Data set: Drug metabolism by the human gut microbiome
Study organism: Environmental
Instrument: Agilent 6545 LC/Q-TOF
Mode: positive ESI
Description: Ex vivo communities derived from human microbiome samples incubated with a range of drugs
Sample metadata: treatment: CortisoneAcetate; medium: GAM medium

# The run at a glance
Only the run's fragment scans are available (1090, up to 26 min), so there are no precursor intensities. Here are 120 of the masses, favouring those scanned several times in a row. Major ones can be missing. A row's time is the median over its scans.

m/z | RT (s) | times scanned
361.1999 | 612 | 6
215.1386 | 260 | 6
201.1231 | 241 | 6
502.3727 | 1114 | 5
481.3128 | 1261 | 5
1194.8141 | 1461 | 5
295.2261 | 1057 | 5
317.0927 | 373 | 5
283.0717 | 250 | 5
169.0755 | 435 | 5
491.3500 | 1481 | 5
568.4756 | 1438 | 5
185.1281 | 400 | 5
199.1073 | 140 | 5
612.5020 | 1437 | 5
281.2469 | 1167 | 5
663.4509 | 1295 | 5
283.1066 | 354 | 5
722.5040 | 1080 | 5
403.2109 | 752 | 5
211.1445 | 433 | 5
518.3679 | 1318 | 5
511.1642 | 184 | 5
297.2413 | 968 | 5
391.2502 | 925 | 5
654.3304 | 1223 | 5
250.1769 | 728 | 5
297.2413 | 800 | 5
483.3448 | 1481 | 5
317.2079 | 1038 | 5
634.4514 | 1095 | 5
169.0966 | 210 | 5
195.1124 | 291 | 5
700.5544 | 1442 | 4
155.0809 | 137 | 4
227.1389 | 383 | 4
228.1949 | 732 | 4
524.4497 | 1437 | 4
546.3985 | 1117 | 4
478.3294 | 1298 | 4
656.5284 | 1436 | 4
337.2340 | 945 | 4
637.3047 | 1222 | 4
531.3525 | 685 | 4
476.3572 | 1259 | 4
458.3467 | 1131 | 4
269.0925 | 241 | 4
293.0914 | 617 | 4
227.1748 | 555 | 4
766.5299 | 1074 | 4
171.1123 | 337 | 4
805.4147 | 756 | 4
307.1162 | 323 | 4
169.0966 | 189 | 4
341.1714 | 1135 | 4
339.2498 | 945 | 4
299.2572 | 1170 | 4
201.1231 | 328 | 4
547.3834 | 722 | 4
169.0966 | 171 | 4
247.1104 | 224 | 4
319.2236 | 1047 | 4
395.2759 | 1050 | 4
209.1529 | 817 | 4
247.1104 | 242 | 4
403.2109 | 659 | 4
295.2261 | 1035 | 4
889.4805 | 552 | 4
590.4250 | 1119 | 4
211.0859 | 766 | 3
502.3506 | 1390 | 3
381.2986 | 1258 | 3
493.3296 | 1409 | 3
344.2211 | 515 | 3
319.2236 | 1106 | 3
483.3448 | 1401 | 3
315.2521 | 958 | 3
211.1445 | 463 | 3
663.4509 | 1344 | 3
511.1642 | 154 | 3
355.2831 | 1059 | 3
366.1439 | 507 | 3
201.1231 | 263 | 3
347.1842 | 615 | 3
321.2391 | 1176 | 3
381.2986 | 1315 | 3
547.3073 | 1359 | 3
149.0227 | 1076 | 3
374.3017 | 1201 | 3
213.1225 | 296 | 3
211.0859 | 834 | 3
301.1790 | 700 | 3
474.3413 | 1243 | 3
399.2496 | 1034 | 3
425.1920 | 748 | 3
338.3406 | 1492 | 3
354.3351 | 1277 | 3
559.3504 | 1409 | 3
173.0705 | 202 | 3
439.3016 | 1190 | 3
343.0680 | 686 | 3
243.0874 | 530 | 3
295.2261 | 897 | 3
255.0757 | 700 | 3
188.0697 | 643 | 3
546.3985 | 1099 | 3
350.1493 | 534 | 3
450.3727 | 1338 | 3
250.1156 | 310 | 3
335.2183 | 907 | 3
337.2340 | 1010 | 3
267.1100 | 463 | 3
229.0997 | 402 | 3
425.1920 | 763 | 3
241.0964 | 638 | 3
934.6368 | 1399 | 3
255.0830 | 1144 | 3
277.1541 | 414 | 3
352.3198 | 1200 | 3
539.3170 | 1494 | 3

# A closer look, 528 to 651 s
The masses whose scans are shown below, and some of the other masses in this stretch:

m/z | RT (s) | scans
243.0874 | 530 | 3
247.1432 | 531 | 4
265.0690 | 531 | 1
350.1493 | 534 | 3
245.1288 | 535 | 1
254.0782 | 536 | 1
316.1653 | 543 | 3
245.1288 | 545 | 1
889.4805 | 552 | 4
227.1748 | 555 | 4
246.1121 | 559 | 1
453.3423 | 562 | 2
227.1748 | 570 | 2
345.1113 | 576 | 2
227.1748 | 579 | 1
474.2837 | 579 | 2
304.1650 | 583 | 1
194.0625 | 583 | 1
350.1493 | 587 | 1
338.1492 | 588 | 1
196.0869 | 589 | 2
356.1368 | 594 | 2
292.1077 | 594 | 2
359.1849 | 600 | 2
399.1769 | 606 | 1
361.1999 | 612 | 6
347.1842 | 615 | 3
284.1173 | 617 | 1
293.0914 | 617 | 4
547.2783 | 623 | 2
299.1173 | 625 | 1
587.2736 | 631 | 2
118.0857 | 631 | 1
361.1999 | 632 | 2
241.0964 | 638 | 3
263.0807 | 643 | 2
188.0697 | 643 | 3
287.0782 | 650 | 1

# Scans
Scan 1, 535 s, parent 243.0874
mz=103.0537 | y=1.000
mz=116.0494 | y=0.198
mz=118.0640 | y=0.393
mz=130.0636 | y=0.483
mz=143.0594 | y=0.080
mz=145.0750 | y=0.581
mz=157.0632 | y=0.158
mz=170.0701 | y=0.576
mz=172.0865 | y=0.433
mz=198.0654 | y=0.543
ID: Level 2: lumichrome | C12H10N4O2 | [M+H]+ | Cc1cc2nc3nc(O)nc(O)c3nc2cc1C. Belongs to Organoheterocyclic compounds / Pteridines and derivatives.
Annotated peaks: 198.0654: C11H8N3O+; 172.0865: C10H10N3+; 170.0701: C10H8N3+; 145.0750: C9H9N2+; 143.0594: C9H7N2+; 130.0636: C9H8N+; 118.0640: C8H8N+; 116.0494: C8H6N+; 103.0537: C8H7+

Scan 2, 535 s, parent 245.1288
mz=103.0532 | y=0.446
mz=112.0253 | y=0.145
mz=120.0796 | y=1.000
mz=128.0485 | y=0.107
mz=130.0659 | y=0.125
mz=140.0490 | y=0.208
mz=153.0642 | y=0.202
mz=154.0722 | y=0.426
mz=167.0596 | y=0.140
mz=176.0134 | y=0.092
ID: [M+H]+ of C14H16N2O2; a weak lead is cyclo(L-Phe-D-Pro), O=C1NC(Cc2ccccc2)C(=O)N2CCCC12 or something close to it. Confidence 0.59. Class: Carboxylic acids and derivatives.
Annotated peaks: 167.0596: C11H7N2+; 154.0722: C7H10N2O2+•; 153.0642: C7H9N2O2+; 140.0490: C10H6N+; 128.0485: C9H6N+; 120.0796: C8H10N+; 112.0253: C4H4N2O2+•; 103.0532: C8H7+

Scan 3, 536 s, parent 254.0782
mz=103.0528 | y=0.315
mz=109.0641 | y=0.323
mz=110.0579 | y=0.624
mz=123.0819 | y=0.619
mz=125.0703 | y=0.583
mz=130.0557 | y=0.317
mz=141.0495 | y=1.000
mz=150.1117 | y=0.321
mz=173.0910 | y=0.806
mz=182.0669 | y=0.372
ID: Fragments with one fitting formula: 150.1117 C6H16NO3+. No confident formula. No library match.

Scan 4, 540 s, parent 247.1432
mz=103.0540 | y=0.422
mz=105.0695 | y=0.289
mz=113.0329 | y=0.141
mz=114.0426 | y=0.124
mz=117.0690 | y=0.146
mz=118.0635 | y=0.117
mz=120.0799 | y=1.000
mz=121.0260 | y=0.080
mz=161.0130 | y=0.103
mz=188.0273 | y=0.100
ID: Tentative composition C14H19N2O2+. Confidence 0.73.
Annotated peaks: 120.0799: C8H10N+; 118.0635: C8H8N+; 117.0690: C9H9+; 113.0329: C4H5N2O2+; 105.0695: C8H9+; 103.0540: C8H7+

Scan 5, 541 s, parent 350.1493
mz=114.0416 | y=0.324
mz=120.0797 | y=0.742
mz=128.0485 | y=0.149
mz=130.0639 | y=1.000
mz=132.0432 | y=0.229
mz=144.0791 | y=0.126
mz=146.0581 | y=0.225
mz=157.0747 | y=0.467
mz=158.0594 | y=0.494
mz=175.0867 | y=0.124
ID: Likely formula C20H19N3O3 ([M+H]+, ion C20H20N3O3+). Confidence 0.98. Class: Indoles and derivatives.
Annotated peaks: 175.0867: C10H11N2O+; 158.0594: C10H8NO+; 157.0747: C10H9N2+; 146.0581: C9H8NO+; 144.0791: C10H10N+; 132.0432: C8H6NO+; 130.0639: C9H8N+; 128.0485: C9H6N+; 120.0797: C8H10N+
Structure candidates for C20H19N3O3 [M+H]+, most likely first: O=C1NC(Cc2ccccc2)C(=O)N2C1CC1(O)c3ccccc3NC21: 0.61; none of these: 0.39

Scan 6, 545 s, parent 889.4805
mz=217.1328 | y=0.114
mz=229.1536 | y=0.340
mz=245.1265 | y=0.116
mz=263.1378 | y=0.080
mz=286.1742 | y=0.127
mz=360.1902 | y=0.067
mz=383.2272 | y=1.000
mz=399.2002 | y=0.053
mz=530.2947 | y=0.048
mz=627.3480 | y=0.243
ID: [M+H]+ of C46H64N8O10; a weak lead is CCC(C)C(NC(=O)C1CCCN1C(=O)CNC(=O)C1CCCN1C(=O)C(Cc1ccccc1)NC(=O)C1CCCN1C(=O)C(Cc1ccc(O)cc1)NC(=O)C(N)C(C)C)C(=O)O or something close to it. Confidence 0.51. Class: Carboxylic acids and derivatives.
Annotated peaks: 263.1378: C14H19N2O3+; 245.1265: C14H17N2O2+; 229.1536: C11H21N2O3+; 217.1328: C13H17N2O+
Structure candidates for C46H64N8O10 [M+H]+, most likely first: CCC(C)C(NC(=O)C1CCCN1C(=O)CNC(=O)C1CCCN1C(=O)C(Cc1ccccc1)NC(=O)C1CCCN1C(=O)C(Cc1ccc(O)cc1)NC(=O)C(N)C(C)C)C(=O)O: 0.38; none of these: 0.62

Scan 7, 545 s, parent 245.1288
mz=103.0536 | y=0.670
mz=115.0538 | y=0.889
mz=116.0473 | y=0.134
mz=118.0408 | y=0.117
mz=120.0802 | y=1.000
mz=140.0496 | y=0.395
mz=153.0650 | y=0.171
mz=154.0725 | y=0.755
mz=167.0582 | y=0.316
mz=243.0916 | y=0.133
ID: Likely cyclo(L-Phe-D-Pro), O=C1NC(Cc2ccccc2)C(=O)N2CCCC12 or a close isomer (C14H16N2O2, [M+H]+). Confidence 0.71. Class: Carboxylic acids and derivatives.
Annotated peaks: 154.0725: C7H10N2O2+•; 153.0650: C7H9N2O2+; 140.0496: C10H6N+; 120.0802: C8H10N+; 118.0408: C8H6O+•; 115.0538: C9H7+; 103.0536: C8H7+

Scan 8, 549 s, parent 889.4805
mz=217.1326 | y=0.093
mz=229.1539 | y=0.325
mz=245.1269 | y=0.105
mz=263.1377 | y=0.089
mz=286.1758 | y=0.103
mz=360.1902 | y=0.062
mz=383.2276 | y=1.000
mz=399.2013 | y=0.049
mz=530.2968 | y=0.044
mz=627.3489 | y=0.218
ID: [M+H]+ of C46H64N8O10; a weak lead is CCC(C)C(NC(=O)C1CCCN1C(=O)CNC(=O)C1CCCN1C(=O)C(Cc1ccccc1)NC(=O)C1CCCN1C(=O)C(Cc1ccc(O)cc1)NC(=O)C(N)C(C)C)C(=O)O or something close to it. Confidence 0.51. Class: Carboxylic acids and derivatives.
Annotated peaks: 263.1377: C14H19N2O3+; 245.1269: C14H17N2O2+; 229.1539: C11H21N2O3+; 217.1326: C13H17N2O+
Structure candidates for C46H64N8O10 [M+H]+, most likely first: CCC(C)C(NC(=O)C1CCCN1C(=O)CNC(=O)C1CCCN1C(=O)C(Cc1ccccc1)NC(=O)C1CCCN1C(=O)C(Cc1ccc(O)cc1)NC(=O)C(N)C(C)C)C(=O)O: 0.38; none of these: 0.62

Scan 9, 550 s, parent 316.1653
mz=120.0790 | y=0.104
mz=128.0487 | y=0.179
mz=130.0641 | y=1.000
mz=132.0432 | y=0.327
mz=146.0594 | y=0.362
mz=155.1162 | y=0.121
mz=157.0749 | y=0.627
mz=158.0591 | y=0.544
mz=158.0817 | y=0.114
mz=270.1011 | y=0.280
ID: Likely formula C17H21N3O3 ([M+H]+, ion C17H22N3O3+). Confidence 0.98. Class: Indoles and derivatives.
Annotated peaks: 158.0591: C10H8NO+; 157.0749: C10H9N2+; 155.1162: C8H15N2O+; 146.0594: C9H8NO+; 132.0432: C8H6NO+; 130.0641: C9H8N+; 128.0487: C9H6N+; 120.0790: C8H10N+
Structure candidates for C17H21N3O3 [M+H]+, most likely first: CC(C)CC1NC(=O)C2CC3(O)c4ccccc4NC3N2C1=O: 0.46; CC(C)CC1NC(=O)C2CC3c4ccccc4NC3(O)N2C1=O (in silico): 0.04; CCC(C)C1NC(=O)C2CC3(O)c4ccccc4NC3N2C1=O (in silico): 0.03; none of these: 0.47

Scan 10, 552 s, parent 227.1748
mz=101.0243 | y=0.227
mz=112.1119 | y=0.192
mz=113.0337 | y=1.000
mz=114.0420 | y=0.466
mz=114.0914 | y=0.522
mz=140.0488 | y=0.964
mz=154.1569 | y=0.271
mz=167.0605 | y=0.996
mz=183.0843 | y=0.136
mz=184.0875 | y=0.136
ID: The ion is C12H23N2O2+. Much of the strong signal is not assigned to this ion.

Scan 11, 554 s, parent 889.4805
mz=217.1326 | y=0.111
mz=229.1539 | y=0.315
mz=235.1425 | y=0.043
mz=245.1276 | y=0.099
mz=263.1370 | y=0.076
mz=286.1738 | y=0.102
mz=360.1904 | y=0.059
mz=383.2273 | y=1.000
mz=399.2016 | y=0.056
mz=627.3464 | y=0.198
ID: [M+H]+ of C46H64N8O10; a weak lead is CCC(C)C(NC(=O)C1CCCN1C(=O)CNC(=O)C1CCCN1C(=O)C(Cc1ccccc1)NC(=O)C1CCCN1C(=O)C(Cc1ccc(O)cc1)NC(=O)C(N)C(C)C)C(=O)O or something close to it. Confidence 0.51. Class: Carboxylic acids and derivatives.
Annotated peaks: 263.1370: C14H19N2O3+; 245.1276: C14H17N2O2+; 235.1425: C13H19N2O2+; 229.1539: C11H21N2O3+; 217.1326: C13H17N2O+
Structure candidates for C46H64N8O10 [M+H]+, most likely first: CCC(C)C(NC(=O)C1CCCN1C(=O)CNC(=O)C1CCCN1C(=O)C(Cc1ccccc1)NC(=O)C1CCCN1C(=O)C(Cc1ccc(O)cc1)NC(=O)C(N)C(C)C)C(=O)O: 0.38; none of these: 0.62

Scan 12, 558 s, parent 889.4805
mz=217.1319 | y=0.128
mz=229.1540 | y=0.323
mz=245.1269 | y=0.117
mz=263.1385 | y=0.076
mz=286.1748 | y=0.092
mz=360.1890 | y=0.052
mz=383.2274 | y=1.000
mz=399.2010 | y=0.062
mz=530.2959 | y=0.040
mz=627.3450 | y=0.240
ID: [M+H]+ of C46H64N8O10; a weak lead is CCC(C)C(NC(=O)C1CCCN1C(=O)CNC(=O)C1CCCN1C(=O)C(Cc1ccccc1)NC(=O)C1CCCN1C(=O)C(Cc1ccc(O)cc1)NC(=O)C(N)C(C)C)C(=O)O or something close to it. Confidence 0.51. Class: Carboxylic acids and derivatives.
Annotated peaks: 263.1385: C14H19N2O3+; 245.1269: C14H17N2O2+; 229.1540: C11H21N2O3+; 217.1319: C13H17N2O+
Structure candidates for C46H64N8O10 [M+H]+, most likely first: CCC(C)C(NC(=O)C1CCCN1C(=O)CNC(=O)C1CCCN1C(=O)C(Cc1ccccc1)NC(=O)C1CCCN1C(=O)C(Cc1ccc(O)cc1)NC(=O)C(N)C(C)C)C(=O)O: 0.38; none of these: 0.62

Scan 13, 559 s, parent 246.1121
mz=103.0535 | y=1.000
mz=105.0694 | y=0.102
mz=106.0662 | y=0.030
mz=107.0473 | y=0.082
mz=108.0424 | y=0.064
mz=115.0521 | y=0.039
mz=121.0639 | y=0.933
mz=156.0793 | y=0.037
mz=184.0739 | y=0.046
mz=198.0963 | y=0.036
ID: The ion is C14H16NO3+. Confidence 1.00.
Annotated peaks: 121.0639: C8H9O+; 105.0694: C8H9+; 103.0535: C8H7+

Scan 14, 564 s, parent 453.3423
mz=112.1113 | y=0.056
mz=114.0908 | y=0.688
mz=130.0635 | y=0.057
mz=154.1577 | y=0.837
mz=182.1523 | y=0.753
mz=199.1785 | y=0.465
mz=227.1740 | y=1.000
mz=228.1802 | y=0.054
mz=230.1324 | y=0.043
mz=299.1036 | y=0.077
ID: The ion is C24H45N4O4+. Confidence 0.99. Class: Carboxylic acids and derivatives.
Annotated peaks: 227.1740: C12H23N2O2+; 199.1785: C11H23N2O+; 182.1523: C11H20NO+; 154.1577: C10H20N+; 130.0635: C9H8N+; 114.0908: C6H12NO+; 112.1113: C7H14N+

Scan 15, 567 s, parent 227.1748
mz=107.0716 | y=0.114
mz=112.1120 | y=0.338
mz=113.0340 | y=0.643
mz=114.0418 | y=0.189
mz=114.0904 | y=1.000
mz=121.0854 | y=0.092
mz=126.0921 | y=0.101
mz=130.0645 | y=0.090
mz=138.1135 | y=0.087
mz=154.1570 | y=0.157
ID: Tentative composition C12H23N2O2+. Confidence 0.83.
Annotated peaks: 114.0904: C6H12NO+; 113.0340: C4H5N2O2+; 112.1120: C7H14N+; 107.0716: C7H9N+•

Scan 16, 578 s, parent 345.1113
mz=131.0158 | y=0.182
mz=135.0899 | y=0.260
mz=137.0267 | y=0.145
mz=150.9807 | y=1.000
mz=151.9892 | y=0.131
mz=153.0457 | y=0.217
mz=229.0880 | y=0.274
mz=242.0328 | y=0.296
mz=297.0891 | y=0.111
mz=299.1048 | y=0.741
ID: Precursor loses CH2O2 to 299.1048. Tentative formulas, best first: C14H21N2O6S+ 0.54. Top candidate: [M+H]+ of C14H20N2O6S. If C14H21N2O6S+: assigned product ions: 299.1048 C13H19N2O4S+, 297.0891 C13H17N2O4S+, 229.0880 C11H17O3S+, 150.9807 C2H3N2O4S+, 137.0267 C4H9O3S+, 135.0899 C8H11N2+, 131.0158 C5H7O2S+. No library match.

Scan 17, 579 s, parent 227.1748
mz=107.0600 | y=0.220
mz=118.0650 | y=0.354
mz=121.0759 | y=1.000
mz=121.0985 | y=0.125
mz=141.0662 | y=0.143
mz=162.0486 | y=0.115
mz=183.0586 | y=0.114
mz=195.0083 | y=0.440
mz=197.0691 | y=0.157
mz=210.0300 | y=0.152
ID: Likely formula C12H22N2O2 ([M+H]+, ion C12H23N2O2+). Confidence 0.74.
Annotated peaks: 141.0662: C6H9N2O2+; 121.0759: C7H9N2+; 118.0650: C8H8N+; 107.0600: C6H7N2+

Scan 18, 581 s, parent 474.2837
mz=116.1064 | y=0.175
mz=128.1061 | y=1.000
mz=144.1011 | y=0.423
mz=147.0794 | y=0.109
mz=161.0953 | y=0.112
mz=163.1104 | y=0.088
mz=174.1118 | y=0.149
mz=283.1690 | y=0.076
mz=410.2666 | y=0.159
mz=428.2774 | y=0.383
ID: Likely formula C27H39NO6 ([M+H]+, ion C27H40NO6+). Confidence 0.96. Class: Steroids and steroid derivatives.
Annotated peaks: 428.2774: C26H38NO4+; 410.2666: C26H36NO3+; 283.1690: C19H23O2+; 174.1118: C8H16NO3+; 163.1104: C11H15O+; 161.0953: C11H13O+; 147.0794: C10H11O+; 144.1011: C7H14NO2+; 128.1061: C7H14NO+; 116.1064: C6H14NO+

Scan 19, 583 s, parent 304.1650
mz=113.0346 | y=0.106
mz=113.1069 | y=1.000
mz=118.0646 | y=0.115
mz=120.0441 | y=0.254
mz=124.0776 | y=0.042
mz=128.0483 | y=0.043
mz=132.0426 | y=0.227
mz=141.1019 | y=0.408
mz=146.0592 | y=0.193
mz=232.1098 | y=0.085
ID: Likely formula C16H21N3O3 ([M+H]+, ion C16H22N3O3+). Confidence 0.93.
Annotated peaks: 146.0592: C9H8NO+; 141.1019: C7H13N2O+; 132.0426: C8H6NO+; 128.0483: C9H6N+; 120.0441: C7H6NO+; 118.0646: C8H8N+; 113.1069: C6H13N2+; 113.0346: C4H5N2O2+
Structure candidates for C16H21N3O3 [M+H]+, most likely first: CC(C)CC1NC(=O)C(CC(=O)c2ccccc2N)NC1=O (in silico): 0.10; none of these: 0.90

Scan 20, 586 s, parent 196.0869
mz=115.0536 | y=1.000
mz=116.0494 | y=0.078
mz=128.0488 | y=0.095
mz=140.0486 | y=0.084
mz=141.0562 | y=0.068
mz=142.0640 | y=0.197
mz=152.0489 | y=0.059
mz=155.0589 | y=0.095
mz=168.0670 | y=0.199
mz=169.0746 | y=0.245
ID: Likely formula C12H9N3 ([M+H]+, ion C12H10N3+). Confidence 0.96.
Annotated peaks: 169.0746: C11H9N2+; 168.0670: C11H8N2+•; 155.0589: C10H7N2+; 152.0489: C11H6N+; 142.0640: C10H8N+; 140.0486: C10H6N+; 128.0488: C9H6N+; 116.0494: C8H6N+; 115.0536: C9H7+

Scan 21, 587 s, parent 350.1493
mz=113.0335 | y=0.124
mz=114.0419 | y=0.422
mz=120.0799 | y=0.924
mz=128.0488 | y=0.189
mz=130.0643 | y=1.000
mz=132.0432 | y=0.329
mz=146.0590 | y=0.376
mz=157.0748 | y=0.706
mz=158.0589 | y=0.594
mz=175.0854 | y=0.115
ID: [M+H]+ of C20H19N3O3; a weak lead is O=C1NC(Cc2ccccc2)C(=O)N2C1CC1(O)c3ccccc3NC21 or something close to it. Confidence 0.51. Class: Indoles and derivatives.
Annotated peaks: 175.0854: C10H11N2O+; 158.0589: C10H8NO+; 157.0748: C10H9N2+; 146.0590: C9H8NO+; 132.0432: C8H6NO+; 130.0643: C9H8N+; 128.0488: C9H6N+; 120.0799: C8H10N+; 113.0335: C4H5N2O2+
Structure candidates for C20H19N3O3 [M+H]+, most likely first: O=C1NC(Cc2ccccc2)C(=O)N2C1CC1(O)c3ccccc3NC21: 0.42; none of these: 0.58

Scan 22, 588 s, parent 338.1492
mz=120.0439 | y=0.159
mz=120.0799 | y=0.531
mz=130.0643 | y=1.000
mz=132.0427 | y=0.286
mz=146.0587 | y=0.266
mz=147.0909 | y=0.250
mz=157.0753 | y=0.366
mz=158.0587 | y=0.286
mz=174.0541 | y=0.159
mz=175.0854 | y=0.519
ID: Likely formula C19H19N3O3 ([M+H]+, ion C19H20N3O3+). Confidence 0.94.
Annotated peaks: 175.0854: C10H11N2O+; 174.0541: C10H8NO2+; 158.0587: C10H8NO+; 157.0753: C10H9N2+; 147.0909: C9H11N2+; 146.0587: C9H8NO+; 132.0427: C8H6NO+; 130.0643: C9H8N+; 120.0799: C8H10N+; 120.0439: C7H6NO+

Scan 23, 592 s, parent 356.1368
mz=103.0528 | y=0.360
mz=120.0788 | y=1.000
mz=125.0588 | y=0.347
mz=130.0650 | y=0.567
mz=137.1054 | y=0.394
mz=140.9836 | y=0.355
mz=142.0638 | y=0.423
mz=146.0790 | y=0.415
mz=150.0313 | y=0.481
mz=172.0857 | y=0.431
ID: Fragments with one fitting formula: 142.0638 C10H8N+, 130.0650 C9H8N+. Possible markers: 130.0650 (indole methylene). No confident formula. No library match.

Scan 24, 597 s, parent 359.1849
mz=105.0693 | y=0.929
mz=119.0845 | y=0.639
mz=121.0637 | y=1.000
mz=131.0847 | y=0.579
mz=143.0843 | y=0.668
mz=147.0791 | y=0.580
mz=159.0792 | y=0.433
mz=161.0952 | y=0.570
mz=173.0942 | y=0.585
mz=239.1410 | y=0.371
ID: Likely formula C21H26O5 ([M+H]+, ion C21H27O5+). Confidence 0.76. Class: Steroids and steroid derivatives.
Annotated peaks: 239.1410: C17H19O+; 173.0942: C12H13O+; 161.0952: C11H13O+; 159.0792: C11H11O+; 147.0791: C10H11O+; 143.0843: C11H11+; 131.0847: C10H11+; 121.0637: C8H9O+; 119.0845: C9H11+; 105.0693: C8H9+

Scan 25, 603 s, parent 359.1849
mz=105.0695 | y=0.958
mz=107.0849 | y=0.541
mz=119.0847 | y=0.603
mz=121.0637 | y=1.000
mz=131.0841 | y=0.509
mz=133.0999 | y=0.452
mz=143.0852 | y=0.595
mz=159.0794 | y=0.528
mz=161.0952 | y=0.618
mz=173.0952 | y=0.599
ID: Likely formula C21H26O5 ([M+H]+, ion C21H27O5+). Confidence 0.76. Class: Steroids and steroid derivatives.
Annotated peaks: 173.0952: C12H13O+; 161.0952: C11H13O+; 159.0794: C11H11O+; 143.0852: C11H11+; 133.0999: C10H13+; 131.0841: C10H11+; 121.0637: C8H9O+; 119.0847: C9H11+; 107.0849: C8H11+; 105.0695: C8H9+

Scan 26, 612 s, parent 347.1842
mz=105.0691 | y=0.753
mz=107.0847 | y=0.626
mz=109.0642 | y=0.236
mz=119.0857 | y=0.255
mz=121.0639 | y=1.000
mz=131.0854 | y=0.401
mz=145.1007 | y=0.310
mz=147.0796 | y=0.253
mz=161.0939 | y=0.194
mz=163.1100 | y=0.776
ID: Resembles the [M+H]+ spectrum of Cortisone acetate (CC(=O)OCC(=O)C1(O)CCC2C3CC=C4CC(=O)CCC4(C)C3C(=O)CC21C, m/z 403.2115); the precursor differs by -C3H4O. 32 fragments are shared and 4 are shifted. So [M+H]+ of C20H26O5. The formula is firmer than the structure.
Annotated peaks: 163.1100: C11H15O+; 147.0796: C10H11O+; 145.1007: C11H13+; 131.0854: C10H11+; 121.0639: C8H9O+; 119.0857: C9H11+; 109.0642: C7H9O+; 107.0847: C8H11+; 105.0691: C8H9+

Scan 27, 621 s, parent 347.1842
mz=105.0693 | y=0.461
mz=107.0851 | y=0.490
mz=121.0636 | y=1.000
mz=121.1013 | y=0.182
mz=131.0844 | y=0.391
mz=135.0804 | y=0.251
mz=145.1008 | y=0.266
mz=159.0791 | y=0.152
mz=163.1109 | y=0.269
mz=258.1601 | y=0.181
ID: Likely formula C20H26O5 ([M+H]+, ion C20H27O5+). Confidence 0.84.
Annotated peaks: 258.1601: C17H22O2+•; 163.1109: C11H15O+; 159.0791: C11H11O+; 145.1008: C11H13+; 135.0804: C9H11O+; 131.0844: C10H11+; 121.1013: C9H13+; 121.0636: C8H9O+; 107.0851: C8H11+; 105.0693: C8H9+

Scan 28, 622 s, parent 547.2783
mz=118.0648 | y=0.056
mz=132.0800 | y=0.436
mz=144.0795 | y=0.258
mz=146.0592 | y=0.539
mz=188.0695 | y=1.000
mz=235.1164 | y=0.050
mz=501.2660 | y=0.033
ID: Fragments with one fitting formula: 144.0795 C10H10N+, 132.0800 C9H10N+, 118.0648 C8H8N+. No confident formula. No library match.

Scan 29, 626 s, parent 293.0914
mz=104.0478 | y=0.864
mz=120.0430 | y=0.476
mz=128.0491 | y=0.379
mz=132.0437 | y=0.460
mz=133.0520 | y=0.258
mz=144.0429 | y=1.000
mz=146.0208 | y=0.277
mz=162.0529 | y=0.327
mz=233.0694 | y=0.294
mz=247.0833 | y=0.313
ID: Likely formula C17H12N2O3 ([M+H]+, ion C17H13N2O3+). Confidence 0.90.
Annotated peaks: 233.0694: C15H9N2O+; 162.0529: C9H8NO2+; 144.0429: C9H6NO+; 133.0520: C8H7NO+•; 132.0437: C8H6NO+; 128.0491: C9H6N+; 120.0430: C7H6NO+; 104.0478: C7H6N+
Structure candidates for C17H12N2O3 [M+H]+, most likely first: O=C1CC2(O)c3ccccc3N3C(=O)c4ccccc4N1C32: 0.30; O=C1C2ON=C(c3ccccc3)C2C(=O)N1c1ccccc1: 0.04; none of these: 0.66

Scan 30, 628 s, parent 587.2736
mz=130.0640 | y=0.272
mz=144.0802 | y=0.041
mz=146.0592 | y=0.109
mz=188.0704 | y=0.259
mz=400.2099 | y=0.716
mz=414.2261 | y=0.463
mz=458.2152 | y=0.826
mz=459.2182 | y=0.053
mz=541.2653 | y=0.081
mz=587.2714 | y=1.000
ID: Tentative composition C34H39N2O7+. Confidence 0.51.
Annotated peaks: 587.2714: precursor; 541.2653: C33H37N2O5+; 458.2152: C25H32NO7+; 414.2261: C24H32NO5+; 400.2099: C23H30NO5+; 188.0704: C11H10NO2+; 146.0592: C9H8NO+; 144.0802: C10H10N+; 130.0640: C9H8N+

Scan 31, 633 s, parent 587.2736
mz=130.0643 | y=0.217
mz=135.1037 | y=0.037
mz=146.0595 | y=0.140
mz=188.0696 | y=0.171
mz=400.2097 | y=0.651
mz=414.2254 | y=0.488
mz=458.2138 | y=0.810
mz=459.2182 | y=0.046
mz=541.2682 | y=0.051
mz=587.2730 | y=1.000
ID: Tentative composition C34H39N2O7+. Confidence 0.51.
Annotated peaks: 587.2730: precursor; 541.2682: C33H37N2O5+; 458.2138: C25H32NO7+; 414.2254: C24H32NO5+; 400.2097: C23H30NO5+; 188.0696: C11H10NO2+; 146.0595: C9H8NO+; 130.0643: C9H8N+

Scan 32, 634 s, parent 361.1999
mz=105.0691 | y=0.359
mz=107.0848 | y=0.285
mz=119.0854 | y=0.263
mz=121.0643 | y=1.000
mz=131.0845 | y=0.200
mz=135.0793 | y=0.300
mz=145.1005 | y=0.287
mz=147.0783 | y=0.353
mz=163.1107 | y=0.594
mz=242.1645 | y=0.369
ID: Likely formula C21H28O5 ([M+H]+, ion C21H29O5+). Confidence 0.84. Class: Steroids and steroid derivatives.
Annotated peaks: 242.1645: C17H22O+•; 163.1107: C11H15O+; 145.1005: C11H13+; 135.0793: C9H11O+; 131.0845: C10H11+; 121.0643: C8H9O+; 119.0854: C9H11+; 107.0848: C8H11+; 105.0691: C8H9+
Structure candidates for C21H28O5 [M+H]+, most likely first: UNII-ESG3A6MQJ0, CC12C=CC(=O)CC1CCC1C2C(=O)CC2(C)C1CCC2(O)C(=O)CO: 0.18; COC1(C(=O)CO)CCC2C3CCC4=CC(=O)CCC4(C)C3C(=O)CC21: 0.04; 11beta,20-Dihydroxy-3-oxopregn-4-en-21-oic acid, CC12CCC(=O)C=C1CCC1C3CCC(C(=O)CC(=O)O)C3CC(O)C12: 0.04; CC12CCC(=O)C=C1CCC1C2=CCC2(C)C(C(=O)C(O)(O)O)CCC12: 0.03; none of these: 0.71

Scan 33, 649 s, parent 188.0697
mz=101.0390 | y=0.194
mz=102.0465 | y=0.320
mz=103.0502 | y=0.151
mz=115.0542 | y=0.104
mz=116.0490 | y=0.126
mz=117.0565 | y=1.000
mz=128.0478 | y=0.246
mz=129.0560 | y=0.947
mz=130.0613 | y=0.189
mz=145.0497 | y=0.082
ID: The ion is C11H10NO2+. Confidence 1.00. Class: Quinolines and derivatives.
Annotated peaks: 129.0560: C9H7N+•; 128.0478: C9H6N+; 117.0565: C8H7N+•; 116.0490: C8H6N+; 115.0542: C9H7+; 102.0465: C8H6+•; 101.0390: C8H5+

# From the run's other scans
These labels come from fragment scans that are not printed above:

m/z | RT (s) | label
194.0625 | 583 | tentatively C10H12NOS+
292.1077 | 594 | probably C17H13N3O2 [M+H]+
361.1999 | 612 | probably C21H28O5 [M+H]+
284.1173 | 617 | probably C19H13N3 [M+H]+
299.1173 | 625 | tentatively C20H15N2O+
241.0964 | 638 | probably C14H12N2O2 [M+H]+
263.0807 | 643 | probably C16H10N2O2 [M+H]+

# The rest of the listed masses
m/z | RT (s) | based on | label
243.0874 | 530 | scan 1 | putatively lumichrome, C12H10N4O2 [M+H]+
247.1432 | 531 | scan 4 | tentatively C14H19N2O2+
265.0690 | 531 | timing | probably [M+Na]+ of the molecule that gives 243.0874 (putatively lumichrome)
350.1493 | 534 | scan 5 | probably C20H19N3O3 [M+H]+
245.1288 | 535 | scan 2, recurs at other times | tentatively cyclo(L-Phe-D-Pro) or an isomer, C14H16N2O2 [M+H]+ (perhaps background, or a peak's tail)
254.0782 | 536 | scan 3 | unknown
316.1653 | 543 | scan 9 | probably C17H21N3O3 [M+H]+
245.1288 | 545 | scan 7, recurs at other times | likely cyclo(L-Phe-D-Pro) or an isomer, C14H16N2O2 [M+H]+ (perhaps background, or a peak's tail)
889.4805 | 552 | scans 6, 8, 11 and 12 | tentatively CCC(C)C(NC(=O)C1CCCN1C(=O)CNC(=O)C1CCCN1C(=O)C(Cc1ccccc1)NC(=O)C1CCCN1C(=O)C(Cc1ccc(O)cc1)NC(=O)C(N)C(C)C)C(=O)O or an isomer, C46H64N8O10 [M+H]+
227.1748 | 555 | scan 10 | probably C12H23N2O2+ (the spectrum may be mixed)
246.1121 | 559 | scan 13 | C14H16NO3+
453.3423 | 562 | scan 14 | C24H45N4O4+
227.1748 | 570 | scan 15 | tentatively C12H23N2O2+
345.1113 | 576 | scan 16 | unknown
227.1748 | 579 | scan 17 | probably C12H22N2O2 [M+H]+
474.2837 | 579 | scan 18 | probably C27H39NO6 [M+H]+
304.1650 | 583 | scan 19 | probably C16H21N3O3 [M+H]+
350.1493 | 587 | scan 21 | tentatively O=C1NC(Cc2ccccc2)C(=O)N2C1CC1(O)c3ccccc3NC21 or an isomer, C20H19N3O3 [M+H]+
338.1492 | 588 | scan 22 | probably C19H19N3O3 [M+H]+
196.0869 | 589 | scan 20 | probably C12H9N3 [M+H]+
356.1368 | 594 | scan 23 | unknown
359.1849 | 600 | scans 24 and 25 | probably C21H26O5 [M+H]+
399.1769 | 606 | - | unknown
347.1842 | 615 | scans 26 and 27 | probably C20H26O5 [M+H]+
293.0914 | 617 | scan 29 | probably C17H12N2O3 [M+H]+
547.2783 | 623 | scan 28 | unknown
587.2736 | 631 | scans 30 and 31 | tentatively C34H39N2O7+
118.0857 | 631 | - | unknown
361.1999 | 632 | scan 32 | probably C21H28O5 [M+H]+
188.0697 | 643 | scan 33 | C11H10NO2+
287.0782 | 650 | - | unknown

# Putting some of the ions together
- At 530 s, 2 masses probably come from one molecule, putatively lumichrome (C12H10N4O2): 243.0874 [M+H]+ and 265.0690 [M+Na]+.